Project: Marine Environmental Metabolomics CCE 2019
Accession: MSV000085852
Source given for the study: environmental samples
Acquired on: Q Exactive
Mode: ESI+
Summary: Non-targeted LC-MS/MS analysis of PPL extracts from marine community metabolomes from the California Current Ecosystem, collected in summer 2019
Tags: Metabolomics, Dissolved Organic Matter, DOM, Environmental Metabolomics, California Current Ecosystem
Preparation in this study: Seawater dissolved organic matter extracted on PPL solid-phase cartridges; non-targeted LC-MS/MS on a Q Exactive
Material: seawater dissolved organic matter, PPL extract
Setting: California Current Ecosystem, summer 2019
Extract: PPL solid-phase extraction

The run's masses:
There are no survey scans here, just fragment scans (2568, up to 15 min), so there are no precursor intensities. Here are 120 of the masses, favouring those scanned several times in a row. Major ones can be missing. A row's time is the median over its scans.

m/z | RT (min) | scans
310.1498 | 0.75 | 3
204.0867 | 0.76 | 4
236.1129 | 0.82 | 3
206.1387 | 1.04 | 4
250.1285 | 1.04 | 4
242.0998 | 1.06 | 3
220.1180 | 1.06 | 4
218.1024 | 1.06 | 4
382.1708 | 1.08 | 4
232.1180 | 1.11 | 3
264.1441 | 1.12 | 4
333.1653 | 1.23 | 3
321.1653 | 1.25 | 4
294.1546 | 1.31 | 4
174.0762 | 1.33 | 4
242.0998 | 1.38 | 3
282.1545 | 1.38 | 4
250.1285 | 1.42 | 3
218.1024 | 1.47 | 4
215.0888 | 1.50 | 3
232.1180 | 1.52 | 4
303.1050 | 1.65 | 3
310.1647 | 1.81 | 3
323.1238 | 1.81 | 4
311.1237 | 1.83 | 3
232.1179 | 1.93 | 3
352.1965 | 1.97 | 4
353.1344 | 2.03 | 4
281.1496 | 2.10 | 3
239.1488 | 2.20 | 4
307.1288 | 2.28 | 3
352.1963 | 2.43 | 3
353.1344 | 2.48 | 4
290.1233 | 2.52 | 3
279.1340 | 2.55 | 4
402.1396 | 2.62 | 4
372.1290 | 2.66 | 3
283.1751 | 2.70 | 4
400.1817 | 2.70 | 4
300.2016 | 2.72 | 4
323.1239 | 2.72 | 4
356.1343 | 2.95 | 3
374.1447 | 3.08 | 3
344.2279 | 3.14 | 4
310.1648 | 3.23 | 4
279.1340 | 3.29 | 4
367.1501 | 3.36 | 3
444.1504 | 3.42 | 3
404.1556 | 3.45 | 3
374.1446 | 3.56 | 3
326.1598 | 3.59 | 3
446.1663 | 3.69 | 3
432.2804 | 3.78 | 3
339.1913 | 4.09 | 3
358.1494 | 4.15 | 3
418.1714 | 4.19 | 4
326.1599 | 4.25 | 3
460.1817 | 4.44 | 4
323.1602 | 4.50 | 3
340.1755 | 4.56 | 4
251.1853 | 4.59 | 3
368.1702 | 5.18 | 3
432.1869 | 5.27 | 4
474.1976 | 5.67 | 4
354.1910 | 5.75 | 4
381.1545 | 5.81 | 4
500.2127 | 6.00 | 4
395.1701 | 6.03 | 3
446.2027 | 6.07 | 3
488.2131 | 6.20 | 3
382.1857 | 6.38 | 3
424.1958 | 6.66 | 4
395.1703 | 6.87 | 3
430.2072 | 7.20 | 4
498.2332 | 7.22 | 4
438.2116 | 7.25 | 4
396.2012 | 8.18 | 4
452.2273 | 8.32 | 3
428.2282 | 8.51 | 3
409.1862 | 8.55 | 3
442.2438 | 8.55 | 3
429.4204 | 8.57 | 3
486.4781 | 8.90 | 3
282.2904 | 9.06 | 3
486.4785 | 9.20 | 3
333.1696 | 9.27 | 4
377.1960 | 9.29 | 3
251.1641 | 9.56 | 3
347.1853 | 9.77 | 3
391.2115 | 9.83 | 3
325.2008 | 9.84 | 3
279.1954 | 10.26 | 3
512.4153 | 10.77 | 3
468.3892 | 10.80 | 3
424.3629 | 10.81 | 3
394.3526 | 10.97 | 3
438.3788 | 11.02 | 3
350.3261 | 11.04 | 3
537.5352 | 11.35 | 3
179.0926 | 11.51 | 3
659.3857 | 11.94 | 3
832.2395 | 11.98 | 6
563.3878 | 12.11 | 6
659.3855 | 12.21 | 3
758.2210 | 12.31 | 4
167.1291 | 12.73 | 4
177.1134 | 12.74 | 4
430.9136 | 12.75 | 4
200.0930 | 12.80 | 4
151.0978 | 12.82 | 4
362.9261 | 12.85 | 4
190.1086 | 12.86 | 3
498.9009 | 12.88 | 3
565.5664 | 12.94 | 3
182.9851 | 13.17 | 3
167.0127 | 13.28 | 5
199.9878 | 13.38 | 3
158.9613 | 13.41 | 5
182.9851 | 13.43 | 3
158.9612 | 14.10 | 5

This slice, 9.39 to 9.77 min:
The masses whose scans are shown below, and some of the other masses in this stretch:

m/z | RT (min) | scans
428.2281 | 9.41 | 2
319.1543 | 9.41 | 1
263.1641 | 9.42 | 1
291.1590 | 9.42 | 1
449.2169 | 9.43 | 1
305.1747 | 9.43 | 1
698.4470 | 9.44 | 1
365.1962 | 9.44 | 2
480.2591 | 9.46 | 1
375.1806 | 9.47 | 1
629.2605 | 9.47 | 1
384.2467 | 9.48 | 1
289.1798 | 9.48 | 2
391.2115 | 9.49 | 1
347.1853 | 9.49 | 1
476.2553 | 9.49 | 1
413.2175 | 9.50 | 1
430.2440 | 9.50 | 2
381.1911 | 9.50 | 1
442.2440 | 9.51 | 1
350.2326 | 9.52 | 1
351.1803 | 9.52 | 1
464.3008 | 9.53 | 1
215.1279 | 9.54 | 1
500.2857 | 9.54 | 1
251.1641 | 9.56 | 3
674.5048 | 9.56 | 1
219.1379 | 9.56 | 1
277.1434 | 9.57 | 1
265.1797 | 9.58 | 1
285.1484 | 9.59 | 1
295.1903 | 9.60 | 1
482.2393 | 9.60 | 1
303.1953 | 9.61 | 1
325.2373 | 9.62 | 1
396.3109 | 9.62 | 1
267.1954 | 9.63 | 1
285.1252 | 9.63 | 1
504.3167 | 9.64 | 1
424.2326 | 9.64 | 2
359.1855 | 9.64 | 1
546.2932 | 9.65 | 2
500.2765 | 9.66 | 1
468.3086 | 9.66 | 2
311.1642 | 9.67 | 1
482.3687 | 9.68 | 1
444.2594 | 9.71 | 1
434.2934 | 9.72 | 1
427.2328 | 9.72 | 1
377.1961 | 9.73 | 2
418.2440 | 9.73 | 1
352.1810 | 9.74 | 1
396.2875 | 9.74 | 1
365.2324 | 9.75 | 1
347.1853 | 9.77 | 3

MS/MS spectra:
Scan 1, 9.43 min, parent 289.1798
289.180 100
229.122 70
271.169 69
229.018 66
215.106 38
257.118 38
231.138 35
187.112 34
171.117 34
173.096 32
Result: The ion is C18H25O3+. Estimated probability 0.97.
Peak formulas, by exact mass:
- 171.117: C13H15+
- 173.096: C12H13O+
- 187.112: C13H15O+
- 229.122: C15H17O2+ (loss of C3H8O)
- 231.138: C15H19O2+ (loss of C3H6O)
- 271.169: C18H23O2+ (loss of H2O)
- 289.180: C18H25O3+ (precursor)

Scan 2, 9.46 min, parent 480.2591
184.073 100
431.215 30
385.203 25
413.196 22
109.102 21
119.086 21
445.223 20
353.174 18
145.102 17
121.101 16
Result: Neutral losses: H2O + NH3 to 445.223. By mass alone: 145.102 C11H13+, 121.101 C9H13+, 119.086 C9H11+, 109.102 C8H13+.

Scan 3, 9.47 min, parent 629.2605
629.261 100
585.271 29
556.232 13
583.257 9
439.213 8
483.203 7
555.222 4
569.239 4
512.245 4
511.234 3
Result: Likely formula C34H36N4O8 ([M+H]+, ion C34H37N4O8+). Estimated probability 0.80.
Peak formulas, by exact mass:
- 512.245: C32H34NO5+
- 556.232: C31H32N4O6+•
- 583.257: C33H35N4O6+ (loss of CH2O2)
- 585.271: C33H37N4O6+ (loss of CO2)
- 629.261: C34H37N4O8+ (precursor)

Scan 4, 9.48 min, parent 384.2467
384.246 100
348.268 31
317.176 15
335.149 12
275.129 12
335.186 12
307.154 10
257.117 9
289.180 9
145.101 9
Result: Unassigned.

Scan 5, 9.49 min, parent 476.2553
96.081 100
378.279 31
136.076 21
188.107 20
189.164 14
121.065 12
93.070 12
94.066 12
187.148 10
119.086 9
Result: Formula candidates: C26H39NO5P+, score 0.22. Neutral losses: H3PO4 to 378.279. By mass alone: 136.076 C8H10NO+, 121.065 C8H9O+, 119.086 C9H11+, 96.081 C6H10N+, 94.066 C6H8N+, 93.070 C7H9+. Commonly read as 136.076 (tyrosine immonium), though other structures fit.

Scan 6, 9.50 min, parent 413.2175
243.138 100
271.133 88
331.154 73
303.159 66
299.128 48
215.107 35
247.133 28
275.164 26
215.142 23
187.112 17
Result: Tentative composition C21H33O8+.

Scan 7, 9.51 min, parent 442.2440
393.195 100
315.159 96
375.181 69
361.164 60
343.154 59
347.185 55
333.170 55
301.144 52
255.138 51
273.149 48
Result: Likely formula C22H32O8 ([M+NH4]+, ion C22H36NO8+).

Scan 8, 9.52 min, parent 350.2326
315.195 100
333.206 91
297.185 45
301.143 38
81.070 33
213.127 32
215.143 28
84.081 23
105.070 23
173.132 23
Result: The ion is C20H32NO4+. Estimated probability 1.00.
Peak formulas, by exact mass:
- 81.070: C6H9+
- 105.070: C8H9+
- 173.132: C13H17+
- 215.143: C15H19O+
- 297.185: C20H25O2+ (loss of 2 H2O + NH3)

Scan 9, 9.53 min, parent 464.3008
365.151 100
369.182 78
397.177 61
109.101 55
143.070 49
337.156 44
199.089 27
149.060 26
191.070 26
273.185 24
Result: The ion is C26H42NO6+. A better scan would help confirm this. Some main peaks are unassigned, so the spectrum may be mixed.

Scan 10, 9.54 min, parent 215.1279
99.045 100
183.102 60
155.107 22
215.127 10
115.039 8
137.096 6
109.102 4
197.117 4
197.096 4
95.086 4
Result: The ion is C11H19O4+. Estimated probability 1.00.
Peak formulas, by exact mass:
- 99.045: C5H7O2+
- 109.102: C8H13+
- 115.039: C5H7O3+
- 137.096: C9H13O+ (loss of C2H6O3)
- 155.107: C9H15O2+ (loss of C2H4O2)
- 183.102: C10H15O3+ (loss of CH4O)
- 197.117: C11H17O3+ (loss of H2O)
- 215.127: C11H19O4+ (precursor)

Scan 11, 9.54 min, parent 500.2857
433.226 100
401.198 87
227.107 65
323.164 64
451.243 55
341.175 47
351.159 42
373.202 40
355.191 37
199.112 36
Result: Tentative composition C25H42NO9+. Estimated probability 0.56.
Peak formulas, by exact mass:
- 199.112: C14H15O+
- 227.107: C15H15O2+
- 355.191: C22H27O4+
- 373.202: C22H29O5+
- 401.198: C23H29O6+

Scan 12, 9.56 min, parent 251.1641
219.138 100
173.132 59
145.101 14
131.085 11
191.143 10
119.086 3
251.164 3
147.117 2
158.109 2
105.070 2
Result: Likely formula C15H22O3 ([M+H]+, ion C15H23O3+).

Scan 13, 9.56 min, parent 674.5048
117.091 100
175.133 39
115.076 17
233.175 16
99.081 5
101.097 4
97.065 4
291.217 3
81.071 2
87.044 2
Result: [M+NH4]+ of C33H68O12, probably PPG (11), CC(O)COC(C)COC(C)COC(C)COC(C)COC(C)COC(C)COC(C)COC(C)COC(C)COC(C)CO. Estimated probability 0.71. Likely class: Organooxygen compounds.
Ranked candidates for C33H68O12 [M+NH4]+:
- PPG (11), CC(O)COC(C)COC(C)COC(C)COC(C)COC(C)COC(C)COC(C)COC(C)COC(C)COC(C)CO 71%
- other 29%
Peak formulas, by exact mass:
- 99.081: C6H11O+
- 101.097: C6H13O+
- 115.076: C6H11O2+
- 117.091: C6H13O2+
- 175.133: C9H19O3+
- 233.175: C12H25O4+

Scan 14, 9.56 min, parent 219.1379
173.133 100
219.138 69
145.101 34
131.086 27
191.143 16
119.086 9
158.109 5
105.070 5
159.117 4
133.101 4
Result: The ion is C14H19O2+. Estimated probability 1.00.
Peak formulas, by exact mass:
- 105.070: C8H9+
- 119.086: C9H11+
- 131.086: C10H11+ (loss of C4H8O2)
- 133.101: C10H13+ (loss of C4H6O2)
- 145.101: C11H13+ (loss of C3H6O2)
- 159.117: C12H15+ (loss of C2H4O2)
- 173.133: C13H17+ (loss of CH2O2)
- 191.143: C13H19O+ (loss of CO)
- 219.138: C14H19O2+ (precursor)

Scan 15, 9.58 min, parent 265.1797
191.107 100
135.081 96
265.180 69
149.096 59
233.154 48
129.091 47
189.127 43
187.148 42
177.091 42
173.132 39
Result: The ion is C16H25O3+. Estimated probability 1.00.
Peak formulas, by exact mass:
- 129.091: C7H13O2+
- 135.081: C9H11O+
- 149.096: C10H13O+
- 173.132: C13H17+ (loss of C3H8O3)
- 177.091: C11H13O2+ (loss of C5H12O)
- 187.148: C14H19+ (loss of C2H6O3)
- 189.127: C13H17O+ (loss of C3H8O2)
- 191.107: C12H15O2+ (loss of C4H10O)
- 233.154: C15H21O2+ (loss of CH4O)
- 265.180: C16H25O3+ (precursor)

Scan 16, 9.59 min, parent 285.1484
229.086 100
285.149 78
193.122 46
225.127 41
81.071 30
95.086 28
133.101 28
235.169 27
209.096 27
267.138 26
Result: The ion is C18H21O3+. Estimated probability 1.00.
Peak formulas, by exact mass:
- 81.071: C6H9+
- 95.086: C7H11+
- 133.101: C10H13+
- 193.122: C12H17O2+ (loss of C6H4O)
- 209.096: C15H13O+ (loss of C3H8O2)
- 225.127: C16H17O+ (loss of C2H4O2)
- 229.086: C14H13O3+ (loss of C4H8)
- 267.138: C18H19O2+ (loss of H2O)
- 285.149: C18H21O3+ (precursor)

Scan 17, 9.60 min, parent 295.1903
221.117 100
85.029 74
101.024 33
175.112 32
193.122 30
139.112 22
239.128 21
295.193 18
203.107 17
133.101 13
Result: Likely formula C17H26O4 ([M+H]+, ion C17H27O4+). Estimated probability 0.86.
Peak formulas, by exact mass:
- 85.029: C4H5O2+
- 101.024: C4H5O3+
- 133.101: C10H13+
- 139.112: C9H15O+
- 175.112: C12H15O+
- 193.122: C12H17O2+
- 221.117: C13H17O3+ (loss of C4H10O)
- 239.128: C13H19O4+ (loss of C4H8)
- 295.193: C17H27O4+ (precursor)

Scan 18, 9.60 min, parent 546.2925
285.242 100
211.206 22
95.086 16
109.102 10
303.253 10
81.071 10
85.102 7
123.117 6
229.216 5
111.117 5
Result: A weak lead: SQMG 14:0, C23H44O11S, [M+NH4]+. Estimated probability 0.66.
Peak formulas, by exact mass:
- 81.071: C6H9+
- 85.102: C6H13+
- 95.086: C7H11+
- 109.102: C8H13+
- 111.117: C8H15+
- 123.117: C9H15+
- 211.206: C14H27O+
- 229.216: C14H29O2+
- 285.242: C17H33O3+

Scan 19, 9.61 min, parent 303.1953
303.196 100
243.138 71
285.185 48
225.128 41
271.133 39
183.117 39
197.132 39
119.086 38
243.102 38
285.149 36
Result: The ion is C19H27O3+. Estimated probability 0.99.
Peak formulas, by exact mass:
- 119.086: C9H11+
- 183.117: C14H15+
- 197.132: C15H17+
- 225.128: C16H17O+
- 243.138: C16H19O2+ (loss of C3H8O)
- 285.185: C19H25O2+ (loss of H2O)
- 303.196: C19H27O3+ (precursor)

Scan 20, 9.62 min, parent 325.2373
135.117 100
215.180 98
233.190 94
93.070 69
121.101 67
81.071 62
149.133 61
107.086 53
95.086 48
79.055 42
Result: Likely the lipid MG 16:3 (C19H32O4, [M+H]+). Estimated probability 0.87.
Peak formulas, by exact mass:
- 79.055: C6H7+
- 81.071: C6H9+
- 93.070: C7H9+
- 95.086: C7H11+
- 107.086: C8H11+
- 121.101: C9H13+
- 135.117: C10H15+
- 149.133: C11H17+
- 215.180: C16H23+
- 233.190: C16H25O+ (loss of C3H8O3)

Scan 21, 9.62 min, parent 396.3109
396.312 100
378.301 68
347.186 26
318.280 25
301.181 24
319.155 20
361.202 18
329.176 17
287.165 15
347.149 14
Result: The ion is C23H42NO4+. Some main peaks are unassigned, so the spectrum may be mixed.

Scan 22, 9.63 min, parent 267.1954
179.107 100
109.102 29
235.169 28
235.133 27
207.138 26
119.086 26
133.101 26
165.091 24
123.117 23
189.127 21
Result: Likely formula C16H26O3 ([M+H]+, ion C16H27O3+). Estimated probability 0.78.
Peak formulas, by exact mass:
- 109.102: C8H13+
- 119.086: C9H11+
- 123.117: C9H15+
- 133.101: C10H13+
- 165.091: C10H13O2+
- 179.107: C11H15O2+ (loss of C5H12O)
- 189.127: C13H17O+
- 207.138: C13H19O2+ (loss of C3H8O)
- 235.169: C15H23O2+ (loss of CH4O)

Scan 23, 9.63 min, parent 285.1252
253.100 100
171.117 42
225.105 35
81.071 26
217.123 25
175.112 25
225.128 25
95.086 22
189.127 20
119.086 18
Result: Tentative composition C15H22ClO3+. Estimated probability 0.64.
Peak formulas, by exact mass:
- 81.071: C6H9+
- 95.086: C7H11+
- 119.086: C9H11+
- 171.117: C13H15+
- 175.112: C12H15O+
- 189.127: C13H17O+ (loss of C2H5ClO2)
- 217.123: C14H17O2+
- 225.105: C13H18ClO+ (loss of C2H4O2)
- 253.100: C14H18ClO2+ (loss of CH4O)

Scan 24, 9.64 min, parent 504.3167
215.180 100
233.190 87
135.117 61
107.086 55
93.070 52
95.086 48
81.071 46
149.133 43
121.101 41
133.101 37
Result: Likely formula C25H42O9 ([M+NH4]+, ion C25H46NO9+). Estimated probability 0.90.
Peak formulas, by exact mass:
- 81.071: C6H9+
- 93.070: C7H9+
- 95.086: C7H11+
- 107.086: C8H11+
- 121.101: C9H13+
- 133.101: C10H13+
- 135.117: C10H15+
- 149.133: C11H17+
- 215.180: C16H23+
- 233.190: C16H25O+

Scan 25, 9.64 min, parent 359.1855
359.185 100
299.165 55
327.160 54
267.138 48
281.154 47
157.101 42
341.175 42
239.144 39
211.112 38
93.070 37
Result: The ion is C21H27O5+. Estimated probability 1.00.
Peak formulas, by exact mass:
- 93.070: C7H9+
- 157.101: C12H13+
- 211.112: C15H15O+
- 239.144: C17H19O+
- 267.138: C18H19O2+ (loss of C3H8O3)
- 281.154: C19H21O2+ (loss of C2H6O3)
- 299.165: C19H23O3+ (loss of C2H4O2)
- 327.160: C20H23O4+ (loss of CH4O)
- 341.175: C21H25O4+ (loss of H2O)
- 359.185: C21H27O5+ (precursor)

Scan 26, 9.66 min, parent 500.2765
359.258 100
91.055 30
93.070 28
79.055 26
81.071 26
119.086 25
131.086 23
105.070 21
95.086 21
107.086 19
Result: Fragments are those of a lysophosphatidylethanolamine. Mass fits LPE 20:5, C25H42NO7P, as [M+H]+.
Peak formulas, by exact mass:
- 79.055: C6H7+
- 81.071: C6H9+
- 91.055: C7H7+
- 93.070: C7H9+
- 95.086: C7H11+
- 105.070: C8H9+
- 107.086: C8H11+
- 119.086: C9H11+
- 131.086: C10H11+
- 359.258: C23H35O3+

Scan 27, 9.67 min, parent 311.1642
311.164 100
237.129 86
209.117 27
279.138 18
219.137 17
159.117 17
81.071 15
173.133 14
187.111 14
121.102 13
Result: Tentative composition C20H23O3+. Estimated probability 0.84.
Peak formulas, by exact mass:
- 81.071: C6H9+
- 121.102: C9H13+
- 159.117: C12H15+
- 173.133: C13H17+
- 209.117: C12H17O3+
- 237.129: C17H17O+ (loss of C3H6O2)
- 279.138: C19H19O2+ (loss of CH4O)
- 311.164: C20H23O3+ (precursor)

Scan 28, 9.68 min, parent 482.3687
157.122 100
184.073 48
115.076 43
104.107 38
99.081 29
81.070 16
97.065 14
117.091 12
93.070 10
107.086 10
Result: By mass alone: 157.122 C9H17O2+, 117.091 C6H13O2+, 115.076 C6H11O2+, 107.086 C8H11+, 104.107 C5H14NO+, 99.081 C6H11O+, 97.065 C6H9O+, 93.070 C7H9+, 81.070 C6H9+. Commonly read as 104.107 (choline), though other structures fit.

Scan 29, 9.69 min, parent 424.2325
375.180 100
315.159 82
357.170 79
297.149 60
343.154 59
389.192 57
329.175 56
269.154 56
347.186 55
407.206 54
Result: Likely formula C22H30O7 ([M+NH4]+, ion C22H34NO7+). Estimated probability 0.95.
Peak formulas, by exact mass:
- 297.149: C19H21O3+
- 315.159: C19H23O4+
- 329.175: C20H25O4+
- 347.186: C20H27O5+ (loss of C2H7NO2)
- 357.170: C21H25O5+
- 375.180: C21H27O6+

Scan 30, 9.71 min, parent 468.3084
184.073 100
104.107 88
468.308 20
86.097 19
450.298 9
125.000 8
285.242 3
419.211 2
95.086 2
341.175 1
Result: [M+H]+ of LPC 14:0, C22H46NO7P (rule-based lipid annotation).
Peak formulas, by exact mass:
- 86.097: C5H12N+
- 104.107: C5H14NO+
- 125.000: C2H6O4P+
- 184.073: C5H15NO4P+
- 450.298: C22H45NO6P+ (loss of H2O)
- 468.308: C22H47NO7P+ (precursor)

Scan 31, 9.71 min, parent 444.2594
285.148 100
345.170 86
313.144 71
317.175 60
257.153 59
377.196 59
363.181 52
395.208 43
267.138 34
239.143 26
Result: Likely formula C22H34O8 ([M+NH4]+, ion C22H38NO8+). Estimated probability 0.99.
Peak formulas, by exact mass:
- 239.143: C17H19O+
- 313.144: C19H21O4+
- 345.170: C20H25O5+
- 363.181: C20H27O6+
- 377.196: C21H29O6+
- 395.208: C21H31O7+

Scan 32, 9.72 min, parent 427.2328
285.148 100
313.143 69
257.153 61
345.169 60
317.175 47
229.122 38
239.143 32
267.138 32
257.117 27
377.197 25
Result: Elutes with scan 31, and the two masses fit one molecule, C22H34O8, as [M+NH4]+ there and [M+H]+ here. So this ion is probably C22H35O8+.

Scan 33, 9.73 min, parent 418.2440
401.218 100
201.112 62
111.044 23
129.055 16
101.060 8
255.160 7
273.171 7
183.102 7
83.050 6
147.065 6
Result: The ion is C20H36NO8+. Estimated probability 1.00.
Peak formulas, by exact mass:
- 83.050: C5H7O+
- 101.060: C5H9O2+
- 111.044: C6H7O2+
- 129.055: C6H9O3+
- 147.065: C6H11O4+
- 183.102: C10H15O3+
- 201.112: C10H17O4+
- 255.160: C14H23O4+
- 273.171: C14H25O5+
- 401.218: C20H33O8+ (loss of NH3)

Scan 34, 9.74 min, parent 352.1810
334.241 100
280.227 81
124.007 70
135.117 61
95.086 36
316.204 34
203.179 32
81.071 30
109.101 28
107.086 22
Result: By mass alone: 135.117 C10H15+, 109.101 C8H13+, 107.086 C8H11+, 95.086 C7H11+, 81.071 C6H9+.

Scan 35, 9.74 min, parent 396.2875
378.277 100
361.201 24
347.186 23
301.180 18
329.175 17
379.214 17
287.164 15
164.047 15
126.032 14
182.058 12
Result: Formula candidates: C19H43NO5P+, score 0.62; C24H39NNaO2+, score 0.17. The first would be C19H42NO5P as [M+H]+. If C19H43NO5P+: assigned product ions: 378.277 C19H41NO4P+, 182.058 C5H13NO4P+, 164.047 C5H11NO3P+, 126.032 C2H9NO3P+.

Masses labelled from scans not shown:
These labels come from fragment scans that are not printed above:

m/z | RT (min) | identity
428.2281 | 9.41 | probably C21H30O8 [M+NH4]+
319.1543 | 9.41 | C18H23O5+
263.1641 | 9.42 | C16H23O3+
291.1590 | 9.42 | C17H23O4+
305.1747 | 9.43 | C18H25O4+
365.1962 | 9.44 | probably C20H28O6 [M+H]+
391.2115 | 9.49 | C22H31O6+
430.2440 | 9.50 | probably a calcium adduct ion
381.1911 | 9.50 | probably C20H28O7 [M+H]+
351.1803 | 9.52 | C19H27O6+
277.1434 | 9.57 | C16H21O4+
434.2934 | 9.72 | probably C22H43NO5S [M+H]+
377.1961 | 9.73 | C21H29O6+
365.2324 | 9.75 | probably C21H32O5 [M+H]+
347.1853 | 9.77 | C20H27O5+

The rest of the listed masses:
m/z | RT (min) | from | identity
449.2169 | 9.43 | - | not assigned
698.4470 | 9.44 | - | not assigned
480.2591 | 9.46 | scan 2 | not assigned
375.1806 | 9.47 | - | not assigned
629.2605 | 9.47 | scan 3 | probably C34H36N4O8 [M+H]+
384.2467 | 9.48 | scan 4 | not assigned
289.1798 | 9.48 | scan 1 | C18H25O3+
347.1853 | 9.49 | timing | probably [M+H-H2O]+ of the molecule that gives 365.1962 (C20H28O6)
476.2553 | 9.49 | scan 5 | not assigned
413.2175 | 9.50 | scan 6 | tentatively C21H33O8+
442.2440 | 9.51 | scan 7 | probably C22H32O8 [M+NH4]+
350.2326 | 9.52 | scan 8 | C20H32NO4+
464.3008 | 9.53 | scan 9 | probably C26H42NO6+ (the spectrum may be mixed)
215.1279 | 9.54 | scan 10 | C11H19O4+
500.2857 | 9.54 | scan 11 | tentatively C25H42NO9+
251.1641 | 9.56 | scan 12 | probably C15H22O3 [M+H]+
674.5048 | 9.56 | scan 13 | likely PPG (11), C33H68O12 [M+NH4]+, usually a lab contaminant
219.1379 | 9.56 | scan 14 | C14H19O2+
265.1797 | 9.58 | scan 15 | C16H25O3+
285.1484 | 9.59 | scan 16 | C18H21O3+
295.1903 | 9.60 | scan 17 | probably C17H26O4 [M+H]+
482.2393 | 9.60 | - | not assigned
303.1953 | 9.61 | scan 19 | C19H27O3+
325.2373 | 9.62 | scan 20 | likely MG 16:3, C19H32O4 [M+H]+
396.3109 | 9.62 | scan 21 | probably C23H42NO4+ (the spectrum may be mixed)
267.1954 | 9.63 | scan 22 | probably C16H26O3 [M+H]+
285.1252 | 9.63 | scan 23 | tentatively C15H22ClO3+
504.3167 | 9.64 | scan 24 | probably C25H42O9 [M+NH4]+
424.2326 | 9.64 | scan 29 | probably C22H30O7 [M+NH4]+
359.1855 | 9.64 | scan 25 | C21H27O5+
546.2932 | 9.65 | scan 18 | tentatively SQMG 14:0, C23H44O11S [M+NH4]+
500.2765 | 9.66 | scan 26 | LPE 20:5, C25H42NO7P [M+H]+
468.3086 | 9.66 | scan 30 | LPC 14:0, C22H46NO7P [M+H]+
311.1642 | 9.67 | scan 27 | tentatively C20H23O3+
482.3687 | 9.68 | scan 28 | not assigned
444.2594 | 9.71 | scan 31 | probably C22H34O8 [M+NH4]+
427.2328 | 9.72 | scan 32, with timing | probably [M+H]+ of the molecule that gives 444.2594 (C22H34O8)
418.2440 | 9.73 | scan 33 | C20H36NO8+
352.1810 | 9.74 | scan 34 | not assigned
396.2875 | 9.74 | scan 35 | not assigned

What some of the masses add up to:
- At 9.44 min, 2 masses probably come from one molecule, C20H28O6: 365.1962 [M+H]+ and 347.1853 [M+H-H2O]+.
- At 9.71 min, 2 masses probably come from one molecule, C22H34O8: 444.2594 [M+NH4]+ and 427.2328 [M+H]+.